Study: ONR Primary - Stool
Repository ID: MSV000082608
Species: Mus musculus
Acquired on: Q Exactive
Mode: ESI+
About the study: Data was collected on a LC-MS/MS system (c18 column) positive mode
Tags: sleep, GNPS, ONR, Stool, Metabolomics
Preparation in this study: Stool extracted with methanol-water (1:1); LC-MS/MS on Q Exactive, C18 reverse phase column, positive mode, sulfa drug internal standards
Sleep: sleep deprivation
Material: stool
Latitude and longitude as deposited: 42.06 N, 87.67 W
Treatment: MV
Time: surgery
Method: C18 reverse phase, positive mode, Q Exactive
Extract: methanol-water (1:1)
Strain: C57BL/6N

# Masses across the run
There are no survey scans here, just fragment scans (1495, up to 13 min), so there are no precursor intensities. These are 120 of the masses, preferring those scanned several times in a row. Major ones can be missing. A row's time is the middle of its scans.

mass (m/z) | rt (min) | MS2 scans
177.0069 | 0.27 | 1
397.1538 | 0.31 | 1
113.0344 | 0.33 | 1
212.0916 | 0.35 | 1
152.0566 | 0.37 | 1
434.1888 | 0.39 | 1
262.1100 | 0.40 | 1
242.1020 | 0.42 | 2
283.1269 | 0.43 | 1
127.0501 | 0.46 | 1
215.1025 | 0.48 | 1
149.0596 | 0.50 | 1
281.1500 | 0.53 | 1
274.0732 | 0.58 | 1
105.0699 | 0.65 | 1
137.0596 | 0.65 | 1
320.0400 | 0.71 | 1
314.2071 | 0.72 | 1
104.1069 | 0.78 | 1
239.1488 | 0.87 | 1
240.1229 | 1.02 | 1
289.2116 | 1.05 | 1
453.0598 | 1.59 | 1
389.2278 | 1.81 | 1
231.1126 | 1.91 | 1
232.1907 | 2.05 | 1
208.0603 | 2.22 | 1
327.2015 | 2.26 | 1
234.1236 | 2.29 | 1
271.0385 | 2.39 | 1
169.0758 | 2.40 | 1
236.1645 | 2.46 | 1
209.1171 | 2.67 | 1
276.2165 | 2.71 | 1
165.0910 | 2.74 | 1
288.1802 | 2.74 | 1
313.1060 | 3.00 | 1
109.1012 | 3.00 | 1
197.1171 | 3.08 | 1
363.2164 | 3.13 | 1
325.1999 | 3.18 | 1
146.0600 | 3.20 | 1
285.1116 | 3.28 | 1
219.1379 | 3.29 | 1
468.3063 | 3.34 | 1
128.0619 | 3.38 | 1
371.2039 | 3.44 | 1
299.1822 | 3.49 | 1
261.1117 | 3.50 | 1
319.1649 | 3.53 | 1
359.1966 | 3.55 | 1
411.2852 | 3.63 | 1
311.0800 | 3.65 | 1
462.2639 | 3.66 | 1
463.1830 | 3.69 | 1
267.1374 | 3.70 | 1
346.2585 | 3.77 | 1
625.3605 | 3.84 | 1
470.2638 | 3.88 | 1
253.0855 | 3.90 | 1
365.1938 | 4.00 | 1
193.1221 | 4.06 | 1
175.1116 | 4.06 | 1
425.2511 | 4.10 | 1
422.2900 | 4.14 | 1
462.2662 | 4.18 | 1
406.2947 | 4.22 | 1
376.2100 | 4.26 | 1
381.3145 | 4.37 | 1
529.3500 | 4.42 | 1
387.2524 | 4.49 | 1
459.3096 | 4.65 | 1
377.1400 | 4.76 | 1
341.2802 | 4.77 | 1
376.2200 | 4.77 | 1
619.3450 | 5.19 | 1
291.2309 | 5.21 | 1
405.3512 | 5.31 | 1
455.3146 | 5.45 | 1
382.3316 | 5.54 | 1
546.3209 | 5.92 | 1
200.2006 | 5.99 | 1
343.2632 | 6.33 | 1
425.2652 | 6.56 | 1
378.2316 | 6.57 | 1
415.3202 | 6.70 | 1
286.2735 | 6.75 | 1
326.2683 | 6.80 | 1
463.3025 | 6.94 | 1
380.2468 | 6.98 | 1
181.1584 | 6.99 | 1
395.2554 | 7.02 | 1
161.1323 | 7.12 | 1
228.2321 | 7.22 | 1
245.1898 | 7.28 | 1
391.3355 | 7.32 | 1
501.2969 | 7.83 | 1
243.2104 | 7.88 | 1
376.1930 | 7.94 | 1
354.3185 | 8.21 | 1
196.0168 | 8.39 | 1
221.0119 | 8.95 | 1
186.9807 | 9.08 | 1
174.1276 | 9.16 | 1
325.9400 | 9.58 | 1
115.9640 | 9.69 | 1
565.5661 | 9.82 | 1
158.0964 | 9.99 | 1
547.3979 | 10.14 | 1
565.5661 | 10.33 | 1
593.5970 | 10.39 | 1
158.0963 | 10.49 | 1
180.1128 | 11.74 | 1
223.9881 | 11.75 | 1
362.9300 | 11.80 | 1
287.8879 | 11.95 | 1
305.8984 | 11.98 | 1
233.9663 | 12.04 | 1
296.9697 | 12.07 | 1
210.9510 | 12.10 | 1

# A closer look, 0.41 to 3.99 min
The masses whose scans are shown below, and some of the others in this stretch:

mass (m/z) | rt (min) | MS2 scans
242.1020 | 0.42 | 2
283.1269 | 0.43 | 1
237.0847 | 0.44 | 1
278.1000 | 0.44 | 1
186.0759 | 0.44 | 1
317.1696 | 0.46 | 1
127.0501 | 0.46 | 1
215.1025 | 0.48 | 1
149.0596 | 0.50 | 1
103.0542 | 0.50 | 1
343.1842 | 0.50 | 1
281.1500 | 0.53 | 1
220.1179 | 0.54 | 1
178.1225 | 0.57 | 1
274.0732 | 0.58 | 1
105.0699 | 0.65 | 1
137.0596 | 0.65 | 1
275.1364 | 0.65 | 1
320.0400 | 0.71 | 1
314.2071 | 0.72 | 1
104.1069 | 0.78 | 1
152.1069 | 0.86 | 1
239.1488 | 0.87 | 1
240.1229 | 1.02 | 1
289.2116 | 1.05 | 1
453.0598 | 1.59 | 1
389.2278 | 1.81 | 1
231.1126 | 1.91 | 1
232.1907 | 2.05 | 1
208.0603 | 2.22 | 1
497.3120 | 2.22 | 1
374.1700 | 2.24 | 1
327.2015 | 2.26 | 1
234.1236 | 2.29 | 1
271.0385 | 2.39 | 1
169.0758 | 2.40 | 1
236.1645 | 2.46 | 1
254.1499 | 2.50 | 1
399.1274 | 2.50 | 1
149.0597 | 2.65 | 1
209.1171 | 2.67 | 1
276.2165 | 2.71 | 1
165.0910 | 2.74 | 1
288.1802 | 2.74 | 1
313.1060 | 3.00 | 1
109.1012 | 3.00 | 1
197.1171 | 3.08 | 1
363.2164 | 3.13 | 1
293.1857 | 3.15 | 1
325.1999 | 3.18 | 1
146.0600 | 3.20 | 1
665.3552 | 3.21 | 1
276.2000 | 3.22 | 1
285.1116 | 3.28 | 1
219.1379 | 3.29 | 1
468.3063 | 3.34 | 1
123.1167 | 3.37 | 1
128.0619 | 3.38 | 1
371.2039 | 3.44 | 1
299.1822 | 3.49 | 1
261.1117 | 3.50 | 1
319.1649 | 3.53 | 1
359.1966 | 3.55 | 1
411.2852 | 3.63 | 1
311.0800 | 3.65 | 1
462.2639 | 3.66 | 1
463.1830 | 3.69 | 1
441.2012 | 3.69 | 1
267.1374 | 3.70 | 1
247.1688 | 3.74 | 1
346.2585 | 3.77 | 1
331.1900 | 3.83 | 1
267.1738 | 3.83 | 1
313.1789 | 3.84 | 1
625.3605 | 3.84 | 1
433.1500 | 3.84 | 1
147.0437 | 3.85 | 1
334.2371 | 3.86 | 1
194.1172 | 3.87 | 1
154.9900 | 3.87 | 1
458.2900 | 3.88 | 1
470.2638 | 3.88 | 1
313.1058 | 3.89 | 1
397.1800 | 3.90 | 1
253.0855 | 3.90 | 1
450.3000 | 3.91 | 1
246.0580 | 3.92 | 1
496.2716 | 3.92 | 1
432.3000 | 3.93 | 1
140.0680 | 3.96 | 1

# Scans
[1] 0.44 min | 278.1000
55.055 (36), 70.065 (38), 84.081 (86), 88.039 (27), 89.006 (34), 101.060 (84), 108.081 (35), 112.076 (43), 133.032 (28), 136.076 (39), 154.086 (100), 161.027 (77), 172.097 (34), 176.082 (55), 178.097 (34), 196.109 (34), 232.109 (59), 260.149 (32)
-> Small ions: 172.097 C8H14NO3+, 154.086 C8H12NO2+, 136.076 C8H10NO+, 112.076 C6H10NO+, 108.081 C7H10N+, 101.060 C5H9O2+, 88.039 C3H6NO2+, 84.081 C5H10N+, 70.065 C4H8N+, 55.055 C4H7+.

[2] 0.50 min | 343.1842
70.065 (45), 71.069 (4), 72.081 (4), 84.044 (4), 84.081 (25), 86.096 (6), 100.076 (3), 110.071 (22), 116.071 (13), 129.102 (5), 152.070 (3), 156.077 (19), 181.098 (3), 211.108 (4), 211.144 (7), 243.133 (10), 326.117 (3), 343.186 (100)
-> Small ions: 156.077 C6H10N3O2+, 152.070 C8H10NO2+, 129.102 C6H13N2O+, 116.071 C5H10NO2+, 110.071 C5H8N3+, 100.076 C5H10NO+, 86.096 C5H12N+, 84.081 C5H10N+, 84.044 C4H6NO+, 72.081 C4H10N+, 70.065 C4H8N+.

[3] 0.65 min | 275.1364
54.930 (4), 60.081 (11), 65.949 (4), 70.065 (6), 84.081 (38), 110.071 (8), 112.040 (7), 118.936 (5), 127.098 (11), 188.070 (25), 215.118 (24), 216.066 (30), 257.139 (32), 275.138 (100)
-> Small ions: 127.098 C5H11N4+, 112.040 C5H6NO2+, 110.071 C5H8N3+, 84.081 C5H10N+, 70.065 C4H8N+, 60.081 C3H10N+.

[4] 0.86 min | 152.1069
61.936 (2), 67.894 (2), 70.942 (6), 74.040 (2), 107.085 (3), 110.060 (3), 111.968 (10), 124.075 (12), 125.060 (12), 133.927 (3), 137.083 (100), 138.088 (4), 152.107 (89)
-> Likely formula C9H13NO ([M+H]+, ion C9H14NO+). Estimated probability 0.74.
Assigned peaks: 152.107 C9H14NO+ precursor; 137.083 C8H11NO+•; 124.075 C7H10NO+ loss of C2H4

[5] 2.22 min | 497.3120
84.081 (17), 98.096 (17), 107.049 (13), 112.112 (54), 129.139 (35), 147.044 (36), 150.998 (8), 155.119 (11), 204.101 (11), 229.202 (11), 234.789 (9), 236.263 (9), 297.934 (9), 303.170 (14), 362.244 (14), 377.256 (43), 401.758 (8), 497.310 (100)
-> Likely formula C28H40N4O4 ([M+H]+, ion C28H41N4O4+). Estimated probability 0.89.
Possible structures for C28H40N4O4 [M+H]+ (probability): O=C1CC(c2ccc(O)cc2)NCCCNCCCCN(C(=O)CCc2ccc(O)cc2)CCCN1 (in silico) 0.20; other 0.80
Assigned peaks: 497.310 C28H41N4O4+ precursor; 362.244 C20H32N3O3+ loss of C8H9NO; 303.170 C17H23N2O3+ loss of C11H18N2O; 229.202 C11H25N4O+; 204.101 C12H14NO2+; 155.119 C8H15N2O+; 147.044 C9H7O2+; 129.139 C7H17N2+; 112.112 C7H14N+; 107.049 C7H7O+; 98.096 C6H12N+; 84.081 C5H10N+

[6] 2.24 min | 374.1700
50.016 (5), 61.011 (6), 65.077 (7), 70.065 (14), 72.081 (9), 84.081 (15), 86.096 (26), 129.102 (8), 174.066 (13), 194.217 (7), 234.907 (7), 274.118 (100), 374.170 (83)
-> Small ions: 129.102 C6H13N2O+, 86.096 C5H12N+, 84.081 C5H10N+, 72.081 C4H10N+, 70.065 C4H8N+. Formula candidates: C19H24N3O5+ 0.35.

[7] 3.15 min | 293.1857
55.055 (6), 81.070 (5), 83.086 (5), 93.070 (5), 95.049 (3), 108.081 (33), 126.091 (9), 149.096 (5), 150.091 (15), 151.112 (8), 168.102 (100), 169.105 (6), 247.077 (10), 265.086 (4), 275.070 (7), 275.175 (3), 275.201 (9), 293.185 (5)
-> Ion formula C16H25N2O3+; adduct and structure open. A better scan would help confirm this. Estimated probability 0.96.
Assigned peaks: 293.185 C16H25N2O3+ precursor; 168.102 C9H14NO2+ loss of C7H11NO; 151.112 C10H15O+ loss of C6H10N2O2; 150.091 C9H12NO+ loss of C7H13NO2; 149.096 C10H13O+ loss of C6H12N2O2; 126.091 C7H12NO+ loss of C9H13NO2; 108.081 C7H10N+ loss of C9H15NO3; 93.070 C7H9+; 83.086 C6H11+; 81.070 C6H9+; 55.055 C4H7+

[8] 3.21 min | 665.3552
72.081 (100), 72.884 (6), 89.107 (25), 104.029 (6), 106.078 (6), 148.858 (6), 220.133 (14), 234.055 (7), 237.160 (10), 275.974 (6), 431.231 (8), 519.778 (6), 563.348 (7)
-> Small ions: 89.107 C4H13N2+, 72.081 C4H10N+.

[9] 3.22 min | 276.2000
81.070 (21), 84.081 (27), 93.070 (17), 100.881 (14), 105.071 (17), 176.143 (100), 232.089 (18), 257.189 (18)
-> Small ions: 84.081 C5H10N+.

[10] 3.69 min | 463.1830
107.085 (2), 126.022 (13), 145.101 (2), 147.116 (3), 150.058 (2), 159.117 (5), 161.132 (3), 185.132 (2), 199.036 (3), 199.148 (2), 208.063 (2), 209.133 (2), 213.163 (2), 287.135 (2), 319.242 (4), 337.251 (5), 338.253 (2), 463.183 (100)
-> [M+Na]+ of C24H28N2O6, probably Diferuloyl putrescine, COc1cc(C=CC(=O)NCCCCNC(=O)C=Cc2ccc(O)c(OC)c2)ccc1O. Estimated probability 0.89. Likely class: Cinnamic acids and derivatives. This ion alone may not settle the call.
Assigned peaks: 463.183 C24H28N2NaO6+ precursor; 213.163 C16H21+; 209.133 C16H17+; 208.063 C13H8N2O+•; 199.148 C15H19+; 199.036 C10H8NaO3+; 185.132 C14H17+; 161.132 C12H17+; 159.117 C12H15+; 147.116 C11H15+; 145.101 C11H13+; 107.085 C8H11+

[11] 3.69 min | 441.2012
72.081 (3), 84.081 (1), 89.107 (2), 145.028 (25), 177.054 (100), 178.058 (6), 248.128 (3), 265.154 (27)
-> Comes out with scan 10, and together they fit one molecule, C24H28N2O6, as [M+Na]+ there and [M+H]+ here. Level 3: C24H28N2O6 | [M+H]+ | Diferuloyl putrescine or isomer | COc1cc(C=CC(=O)NCCCCNC(=O)C=Cc2ccc(O)c(OC)c2)ccc1O. Belongs to Benzenoids > Phenols.
Assigned peaks: 265.154 C14H21N2O3+ loss of C10H8O3; 248.128 C14H18NO3+ loss of C10H11NO3; 177.054 C10H9O3+; 145.028 C9H5O2+

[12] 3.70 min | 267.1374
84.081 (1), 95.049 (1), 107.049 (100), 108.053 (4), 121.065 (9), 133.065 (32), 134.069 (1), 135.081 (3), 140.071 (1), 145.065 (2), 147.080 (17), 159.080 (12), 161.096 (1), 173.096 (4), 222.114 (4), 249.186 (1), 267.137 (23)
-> Ion formula C18H19O2+; adduct and structure open. Estimated probability 1.00.
Assigned peaks: 267.137 C18H19O2+ precursor; 173.096 C12H13O+ loss of C6H6O; 159.080 C11H11O+ loss of C7H8O; 147.080 C10H11O+ loss of C8H8O; 133.065 C9H9O+ loss of C9H10O; 121.065 C8H9O+ loss of C10H10O; 107.049 C7H7O+ loss of C11H12O

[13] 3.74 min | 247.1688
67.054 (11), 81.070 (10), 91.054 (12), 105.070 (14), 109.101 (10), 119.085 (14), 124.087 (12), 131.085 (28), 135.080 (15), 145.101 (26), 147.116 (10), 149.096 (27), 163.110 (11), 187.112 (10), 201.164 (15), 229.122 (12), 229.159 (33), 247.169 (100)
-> Ion formula C16H23O2+; adduct and structure open. Estimated probability 1.00.
Possible structures for C16H24O3 [M+H-H2O]+ (probability): dinor-OPDA, CCC=CCC1C(=O)C=CC1CCCCCC(=O)O 0.36; CCC=CCC1OC1=CC=CCCCCCC(=O)O 0.04; other 0.60
Assigned peaks: 247.169 C16H23O2+ precursor; 229.159 C16H21O+ loss of H2O; 201.164 C15H21+ loss of CH2O2; 187.112 C13H15O+ loss of C3H8O; 149.096 C10H13O+ loss of C6H10O; 147.116 C11H15+ loss of C5H8O2; 145.101 C11H13+ loss of C5H10O2; 135.080 C9H11O+ loss of C7H12O; 131.085 C10H11+ loss of C6H12O2; 119.085 C9H11+ loss of C7H12O2; 109.101 C8H13+ loss of C8H10O2; 105.070 C8H9+ loss of C8H14O2; 91.054 C7H7+ loss of C9H16O2; 81.070 C6H9+ loss of C10H14O2; 67.054 C5H7+ loss of C11H16O2

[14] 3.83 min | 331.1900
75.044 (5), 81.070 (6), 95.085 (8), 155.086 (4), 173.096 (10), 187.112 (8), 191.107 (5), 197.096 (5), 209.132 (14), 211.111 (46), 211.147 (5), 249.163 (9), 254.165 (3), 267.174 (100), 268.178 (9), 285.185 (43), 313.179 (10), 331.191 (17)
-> [M+H]+ of C20H26O4; a weak lead is 15-Hydroxy-7-oxodehydroabietic acid, CC(C)(O)c1ccc2c(c1)C(=O)CC1C(C)(C(=O)O)CCCC21C or something close to it. Estimated probability 0.67. Likely class: Prenol lipids.
Possible structures for C20H26O4 [M+H]+ (probability): 15-Hydroxy-7-oxodehydroabietic acid, CC(C)(O)c1ccc2c(c1)C(=O)CC1C(C)(C(=O)O)CCCC21C 0.24; C=C(CO)c1ccc2c(c1)C(O)CC1C(C)(C(=O)O)CCCC21C 0.12; other 0.64
Assigned peaks: 331.191 C20H27O4+ precursor; 313.179 C20H25O3+ loss of H2O; 285.185 C19H25O2+ loss of CH2O2; 267.174 C19H23O+ loss of CH2O2 + H2O; 249.163 C19H21+; 211.147 C16H19+ loss of C4H8O4; 211.111 C15H15O+ loss of C5H12O3; 209.132 C16H17+ loss of C4H10O4; 197.096 C14H13O+ loss of C6H14O3; 191.107 C12H15O2+ loss of C8H12O2; 187.112 C13H15O+ loss of C7H12O3; 173.096 C12H13O+ loss of C8H14O3; 155.086 C12H11+ loss of C8H16O4; 95.085 C7H11+; 81.070 C6H9+; 75.044 C3H7O2+

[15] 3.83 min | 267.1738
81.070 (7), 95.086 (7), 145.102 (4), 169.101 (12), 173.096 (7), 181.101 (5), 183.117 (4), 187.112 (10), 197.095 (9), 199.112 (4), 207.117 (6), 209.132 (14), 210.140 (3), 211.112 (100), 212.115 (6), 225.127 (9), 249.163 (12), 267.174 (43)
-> Ion formula C19H23O+; adduct and structure open. Estimated probability 0.99.
Assigned peaks: 267.174 C19H23O+ precursor; 249.163 C19H21+ loss of H2O; 225.127 C16H17O+ loss of C3H6; 211.112 C15H15O+ loss of C4H8; 209.132 C16H17+ loss of C3H6O; 207.117 C16H15+ loss of C3H8O; 199.112 C14H15O+ loss of C5H8; 197.095 C14H13O+ loss of C5H10; 187.112 C13H15O+ loss of C6H8; 183.117 C14H15+ loss of C5H8O; 181.101 C14H13+ loss of C5H10O; 173.096 C12H13O+ loss of C7H10; 169.101 C13H13+ loss of C6H10O; 145.102 C11H13+ loss of C8H10O; 95.086 C7H11+ loss of C12H12O; 81.070 C6H9+ loss of C13H14O

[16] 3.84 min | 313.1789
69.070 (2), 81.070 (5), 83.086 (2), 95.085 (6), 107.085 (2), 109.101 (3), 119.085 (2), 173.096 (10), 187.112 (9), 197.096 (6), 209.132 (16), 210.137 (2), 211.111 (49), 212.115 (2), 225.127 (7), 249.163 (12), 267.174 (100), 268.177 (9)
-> Elutes with scan 14, and the two masses fit one molecule, C20H26O4, as [M+H]+ there and [M+H-H2O]+ here. That would make the ion C20H25O3+.
Assigned peaks: 267.174 C19H23O+ loss of CH2O2; 249.163 C19H21+ loss of CH2O2 + H2O; 225.127 C16H17O+ loss of C4H8O2; 211.111 C15H15O+ loss of C5H10O2; 209.132 C16H17+ loss of C4H8O3; 197.096 C14H13O+ loss of C6H12O2; 187.112 C13H15O+ loss of C7H10O2; 173.096 C12H13O+ loss of C8H12O2; 95.085 C7H11+; 81.070 C6H9+

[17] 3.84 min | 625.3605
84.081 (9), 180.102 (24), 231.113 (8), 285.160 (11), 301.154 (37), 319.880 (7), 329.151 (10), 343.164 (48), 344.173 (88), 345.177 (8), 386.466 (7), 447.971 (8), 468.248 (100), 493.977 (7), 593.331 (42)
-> Likely formula C34H48N4O7 ([M+H]+, ion C34H49N4O7+). Estimated probability 0.96.
Assigned peaks: 593.331 C33H45N4O6+ loss of CH4O; 468.248 C26H34N3O5+ loss of C8H15NO2; 344.173 C19H24N2O4+•; 343.164 C19H23N2O4+; 301.154 C17H21N2O3+; 285.160 C17H21N2O2+; 231.113 C13H15N2O2+; 180.102 C10H14NO2+; 84.081 C5H10N+

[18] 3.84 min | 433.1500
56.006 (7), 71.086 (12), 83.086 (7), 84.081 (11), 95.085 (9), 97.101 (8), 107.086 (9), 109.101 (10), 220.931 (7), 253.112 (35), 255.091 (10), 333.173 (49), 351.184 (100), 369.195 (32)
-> Small ions: 109.101 C8H13+, 107.086 C8H11+, 97.101 C7H13+, 95.085 C7H11+, 84.081 C5H10N+, 83.086 C6H11+, 71.086 C5H11+.

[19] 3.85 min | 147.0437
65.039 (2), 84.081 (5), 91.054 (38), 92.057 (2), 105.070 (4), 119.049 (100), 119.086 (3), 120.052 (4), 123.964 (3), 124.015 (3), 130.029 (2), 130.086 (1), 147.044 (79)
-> Ion formula C9H7O2+; adduct and structure open. Estimated probability 1.00.
Assigned peaks: 147.044 C9H7O2+ precursor; 119.049 C8H7O+ loss of CO; 91.054 C7H7+ loss of C2O2

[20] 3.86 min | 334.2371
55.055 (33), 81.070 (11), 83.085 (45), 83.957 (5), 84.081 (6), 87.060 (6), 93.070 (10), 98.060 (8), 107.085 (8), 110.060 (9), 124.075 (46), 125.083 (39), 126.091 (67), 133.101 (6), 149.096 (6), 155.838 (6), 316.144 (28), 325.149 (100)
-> Ion formula C20H32NO3+; adduct and structure open. A better scan would help confirm this. Estimated probability 0.91.
Assigned peaks: 149.096 C10H13O+ loss of C10H19NO2; 133.101 C10H13+; 126.091 C7H12NO+; 124.075 C7H10NO+; 110.060 C6H8NO+; 107.085 C8H11+; 98.060 C5H8NO+; 93.070 C7H9+; 84.081 C5H10N+; 83.085 C6H11+; 81.070 C6H9+; 55.055 C4H7+

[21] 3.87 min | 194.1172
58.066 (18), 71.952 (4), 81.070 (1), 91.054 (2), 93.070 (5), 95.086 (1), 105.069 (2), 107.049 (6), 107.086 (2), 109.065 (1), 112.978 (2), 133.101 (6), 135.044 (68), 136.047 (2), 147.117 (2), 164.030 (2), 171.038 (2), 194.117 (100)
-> Ion formula C11H16NO2+; adduct and structure open. Estimated probability 1.00.
Assigned peaks: 194.117 C11H16NO2+ precursor; 135.044 C8H7O2+ loss of C3H9N; 133.101 C10H13+ loss of CH3NO2; 107.049 C7H7O+ loss of C4H9NO; 93.070 C7H9+ loss of C4H7NO2; 58.066 C3H8N+ loss of C8H8O2

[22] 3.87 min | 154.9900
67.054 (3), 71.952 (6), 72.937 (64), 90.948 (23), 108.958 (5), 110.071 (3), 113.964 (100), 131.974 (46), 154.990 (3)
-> Reads as inorganic or metal-containing ion. Estimated probability 0.80.

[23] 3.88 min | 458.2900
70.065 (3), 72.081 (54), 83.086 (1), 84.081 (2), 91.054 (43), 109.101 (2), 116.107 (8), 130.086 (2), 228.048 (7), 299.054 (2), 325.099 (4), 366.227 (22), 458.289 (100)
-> Best ion formula, uncertain: C27H40NO5+. Estimated probability 0.82.
Assigned peaks: 458.289 C27H40NO5+ precursor; 366.227 C20H32NO5+ loss of C7H8; 116.107 C6H14NO+; 91.054 C7H7+; 72.081 C4H10N+; 70.065 C4H8N+

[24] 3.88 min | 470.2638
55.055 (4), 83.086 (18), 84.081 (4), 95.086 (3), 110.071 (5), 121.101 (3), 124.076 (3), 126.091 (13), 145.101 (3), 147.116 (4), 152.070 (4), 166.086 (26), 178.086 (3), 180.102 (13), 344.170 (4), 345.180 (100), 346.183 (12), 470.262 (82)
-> Small ions: 126.091 C7H12NO+, 110.071 C5H8N3+, 83.086 C6H11+. Formula candidates: C26H36N3O5+ 0.25.

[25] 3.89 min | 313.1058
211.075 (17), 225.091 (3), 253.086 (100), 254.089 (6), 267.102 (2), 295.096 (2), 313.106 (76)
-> Best ion formula, uncertain: C18H17O5+. Estimated probability 0.63.
Possible structures for C18H16O5 [M+H]+ (probability): Combretastatin D-1, O=C1CCc2ccc(O)c(c2)Oc2ccc(cc2)C2OC2CO1 0.26; O=C1CCc2ccc(O)c(c2)Oc2cccc(c2)C2OC2CO1 0.04; other 0.70
Assigned peaks: 313.106 C18H17O5+ precursor; 253.086 C16H13O3+ loss of C2H4O2; 211.075 C14H11O2+ loss of C4H6O3

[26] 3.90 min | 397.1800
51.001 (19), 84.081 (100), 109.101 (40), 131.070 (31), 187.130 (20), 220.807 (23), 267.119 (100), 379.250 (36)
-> Small ions: 131.070 C6H11O3+, 109.101 C8H13+, 84.081 C5H10N+.

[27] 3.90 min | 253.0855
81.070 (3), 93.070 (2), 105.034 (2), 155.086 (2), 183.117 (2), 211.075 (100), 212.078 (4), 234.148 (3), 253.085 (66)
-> Ion formula C16H13O3+; adduct and structure open. Estimated probability 0.99.
Assigned peaks: 253.085 C16H13O3+ precursor; 211.075 C14H11O2+ loss of C2H2O

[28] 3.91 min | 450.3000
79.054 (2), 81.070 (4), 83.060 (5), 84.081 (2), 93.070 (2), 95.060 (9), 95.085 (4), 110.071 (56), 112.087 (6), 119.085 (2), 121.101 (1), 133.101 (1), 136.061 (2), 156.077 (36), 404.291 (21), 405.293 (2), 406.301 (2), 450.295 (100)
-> Small ions: 156.077 C6H10N3O2+, 112.087 C5H10N3+, 110.071 C5H8N3+, 95.085 C7H11+, 95.060 C5H7N2+, 83.060 C4H7N2+, 81.070 C6H9+.

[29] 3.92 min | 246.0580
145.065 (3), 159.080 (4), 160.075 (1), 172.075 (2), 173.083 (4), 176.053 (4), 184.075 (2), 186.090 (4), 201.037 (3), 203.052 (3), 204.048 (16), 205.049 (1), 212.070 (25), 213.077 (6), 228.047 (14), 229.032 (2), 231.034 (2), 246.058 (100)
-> Ion formula C13H12NO2S+; adduct and structure open. Estimated probability 1.00.
Assigned peaks: 246.058 C13H12NO2S+ precursor; 229.032 C13H9O2S+ loss of NH3; 228.047 C13H10NOS+ loss of H2O; 212.070 C13H10NO2+ loss of H2S; 204.048 C11H10NOS+ loss of C2H2O; 203.052 C12H11OS+ loss of HNCO; 201.037 C12H9OS+ loss of CH3NO; 186.090 C12H12NO+ loss of COS; 184.075 C12H10NO+ loss of CH2OS; 176.053 C10H10NS+ loss of C3H2O2; 173.083 C11H11NO+•; 172.075 C11H10NO+ loss of C2H2OS; 160.075 C10H10NO+ loss of C3H2OS; 159.080 C11H11O+ loss of C2HNOS; 145.065 C10H9O+ loss of C3H3NOS

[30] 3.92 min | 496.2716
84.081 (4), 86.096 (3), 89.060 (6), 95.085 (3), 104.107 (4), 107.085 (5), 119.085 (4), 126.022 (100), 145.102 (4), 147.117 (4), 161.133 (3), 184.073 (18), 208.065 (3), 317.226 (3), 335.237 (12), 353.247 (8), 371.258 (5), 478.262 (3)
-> Ion formula C26H42NO6S+; adduct and structure open. Estimated probability 1.00. Likely class: Steroids and steroid derivatives.
Assigned peaks: 371.258 C24H35O3+ loss of C2H7NO3S; 353.247 C24H33O2+; 335.237 C24H31O+; 126.022 C2H8NO3S+; 119.085 C9H11+; 107.085 C8H11+; 104.107 C5H14NO+

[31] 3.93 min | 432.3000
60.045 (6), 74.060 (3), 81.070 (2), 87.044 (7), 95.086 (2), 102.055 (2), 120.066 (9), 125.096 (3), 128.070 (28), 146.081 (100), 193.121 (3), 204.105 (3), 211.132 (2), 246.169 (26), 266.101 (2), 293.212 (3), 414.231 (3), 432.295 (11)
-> Small ions: 146.081 C6H12NO3+, 128.070 C6H10NO2+, 120.066 C4H10NO3+, 87.044 C4H7O2+, 60.045 C2H6NO+.

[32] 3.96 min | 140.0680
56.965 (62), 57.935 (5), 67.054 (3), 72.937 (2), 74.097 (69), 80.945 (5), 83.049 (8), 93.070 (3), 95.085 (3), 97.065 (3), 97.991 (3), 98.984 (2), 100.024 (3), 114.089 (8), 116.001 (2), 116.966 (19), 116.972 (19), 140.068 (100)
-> Best ion formula, uncertain: C5H11NNaO2+. The call may need more than this one scan. Much of the strong signal is not assigned to this ion.

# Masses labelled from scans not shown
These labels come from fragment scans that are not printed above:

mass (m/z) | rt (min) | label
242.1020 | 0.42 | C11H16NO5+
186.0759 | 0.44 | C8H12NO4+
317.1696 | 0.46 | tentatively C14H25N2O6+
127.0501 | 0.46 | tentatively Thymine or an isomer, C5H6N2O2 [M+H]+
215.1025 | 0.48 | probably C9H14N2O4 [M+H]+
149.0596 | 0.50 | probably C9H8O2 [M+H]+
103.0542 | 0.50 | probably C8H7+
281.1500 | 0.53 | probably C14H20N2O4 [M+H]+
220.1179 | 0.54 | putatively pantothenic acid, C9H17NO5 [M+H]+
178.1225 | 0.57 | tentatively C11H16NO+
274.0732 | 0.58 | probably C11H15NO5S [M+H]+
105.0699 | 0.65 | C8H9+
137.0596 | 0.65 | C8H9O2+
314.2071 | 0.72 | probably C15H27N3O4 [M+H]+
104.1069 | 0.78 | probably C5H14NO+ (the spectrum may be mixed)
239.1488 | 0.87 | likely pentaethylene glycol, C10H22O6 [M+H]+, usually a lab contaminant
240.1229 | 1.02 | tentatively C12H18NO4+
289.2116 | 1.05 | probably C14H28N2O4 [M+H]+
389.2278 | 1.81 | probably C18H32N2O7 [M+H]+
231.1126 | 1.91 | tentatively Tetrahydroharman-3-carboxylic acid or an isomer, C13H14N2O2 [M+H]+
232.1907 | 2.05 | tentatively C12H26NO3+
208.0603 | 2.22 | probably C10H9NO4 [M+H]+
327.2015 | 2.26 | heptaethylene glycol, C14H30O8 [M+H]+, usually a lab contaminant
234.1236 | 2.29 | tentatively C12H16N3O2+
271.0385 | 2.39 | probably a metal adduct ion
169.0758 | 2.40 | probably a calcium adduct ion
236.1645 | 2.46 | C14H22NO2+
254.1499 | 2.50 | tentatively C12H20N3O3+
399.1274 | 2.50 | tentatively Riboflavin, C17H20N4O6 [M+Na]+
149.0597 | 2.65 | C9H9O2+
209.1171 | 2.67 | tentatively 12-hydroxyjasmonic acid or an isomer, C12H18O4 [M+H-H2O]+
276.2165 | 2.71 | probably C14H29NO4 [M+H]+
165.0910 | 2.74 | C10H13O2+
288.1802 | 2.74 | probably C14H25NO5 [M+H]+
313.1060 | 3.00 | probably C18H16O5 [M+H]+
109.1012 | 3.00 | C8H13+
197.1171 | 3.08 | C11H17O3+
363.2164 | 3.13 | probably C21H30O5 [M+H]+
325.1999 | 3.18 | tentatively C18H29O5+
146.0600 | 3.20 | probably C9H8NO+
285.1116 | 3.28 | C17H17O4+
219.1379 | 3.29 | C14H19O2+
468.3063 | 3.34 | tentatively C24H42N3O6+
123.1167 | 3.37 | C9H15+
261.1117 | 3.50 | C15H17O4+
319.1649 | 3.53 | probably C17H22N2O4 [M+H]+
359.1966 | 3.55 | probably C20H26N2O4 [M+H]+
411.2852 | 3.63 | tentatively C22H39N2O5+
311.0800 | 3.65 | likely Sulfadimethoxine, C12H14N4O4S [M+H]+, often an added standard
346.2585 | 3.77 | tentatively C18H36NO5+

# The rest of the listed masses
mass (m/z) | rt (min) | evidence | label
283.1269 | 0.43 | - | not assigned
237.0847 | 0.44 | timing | probably [M+Na]+ of the molecule that gives 215.1025 (C9H14N2O4)
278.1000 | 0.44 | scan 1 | not assigned
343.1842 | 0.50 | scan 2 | not assigned
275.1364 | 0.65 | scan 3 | not assigned
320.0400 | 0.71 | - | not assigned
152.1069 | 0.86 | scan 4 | probably C9H13NO [M+H]+
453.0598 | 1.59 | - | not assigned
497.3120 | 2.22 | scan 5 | probably C28H40N4O4 [M+H]+
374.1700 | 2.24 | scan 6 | not assigned
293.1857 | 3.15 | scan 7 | probably C16H25N2O3+
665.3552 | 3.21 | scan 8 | not assigned
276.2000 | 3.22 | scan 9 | not assigned
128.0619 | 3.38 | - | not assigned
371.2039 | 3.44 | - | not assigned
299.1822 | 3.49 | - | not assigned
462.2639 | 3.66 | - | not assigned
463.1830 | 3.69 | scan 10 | likely Diferuloyl putrescine, C24H28N2O6 [M+Na]+
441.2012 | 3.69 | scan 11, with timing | probably [M+H]+ of the molecule that gives 463.1830 (likely Diferuloyl putrescine)
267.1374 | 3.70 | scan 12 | C18H19O2+
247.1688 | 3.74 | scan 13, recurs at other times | C16H23O2+ (perhaps background, or a peak's tail)
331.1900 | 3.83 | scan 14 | tentatively 15-Hydroxy-7-oxodehydroabietic acid or an isomer, C20H26O4 [M+H]+
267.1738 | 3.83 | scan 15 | C19H23O+
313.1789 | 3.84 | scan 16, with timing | probably [M+H-H2O]+ of the molecule that gives 331.1900 (tentatively 15-Hydroxy-7-oxodehydroabietic acid or an isomer)
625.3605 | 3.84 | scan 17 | probably C34H48N4O7 [M+H]+
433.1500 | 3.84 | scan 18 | not assigned
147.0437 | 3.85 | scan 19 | C9H7O2+
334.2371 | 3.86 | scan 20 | probably C20H32NO3+
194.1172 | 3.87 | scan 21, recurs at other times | C11H16NO2+ (perhaps background, or a peak's tail)
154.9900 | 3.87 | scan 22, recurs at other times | probably an inorganic or metal-containing ion (perhaps background, or a peak's tail)
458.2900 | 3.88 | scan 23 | tentatively C27H40NO5+
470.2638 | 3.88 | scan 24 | not assigned
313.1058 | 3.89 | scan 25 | tentatively C18H17O5+
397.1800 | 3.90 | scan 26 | not assigned
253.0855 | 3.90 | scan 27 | C16H13O3+
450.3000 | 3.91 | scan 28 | not assigned
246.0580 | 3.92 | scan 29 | C13H12NO2S+
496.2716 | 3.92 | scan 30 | C26H42NO6S+
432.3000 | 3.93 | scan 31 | not assigned
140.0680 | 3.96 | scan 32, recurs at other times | tentatively C5H11NNaO2+ (the spectrum may be mixed) (perhaps background, or a peak's tail)

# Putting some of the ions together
- At 0.48 min, 2 masses probably come from one molecule, C9H14N2O4: 215.1025 [M+H]+ and 237.0847 [M+Na]+.
- At 3.69 min, 2 masses probably come from one molecule, likely Diferuloyl putrescine (C24H28N2O6): 463.1830 [M+Na]+ and 441.2012 [M+H]+.
- At 3.83 min, 2 masses probably come from one molecule, tentatively 15-Hydroxy-7-oxodehydroabietic acid or an isomer (C20H26O4): 331.1900 [M+H]+ and 313.1789 [M+H-H2O]+.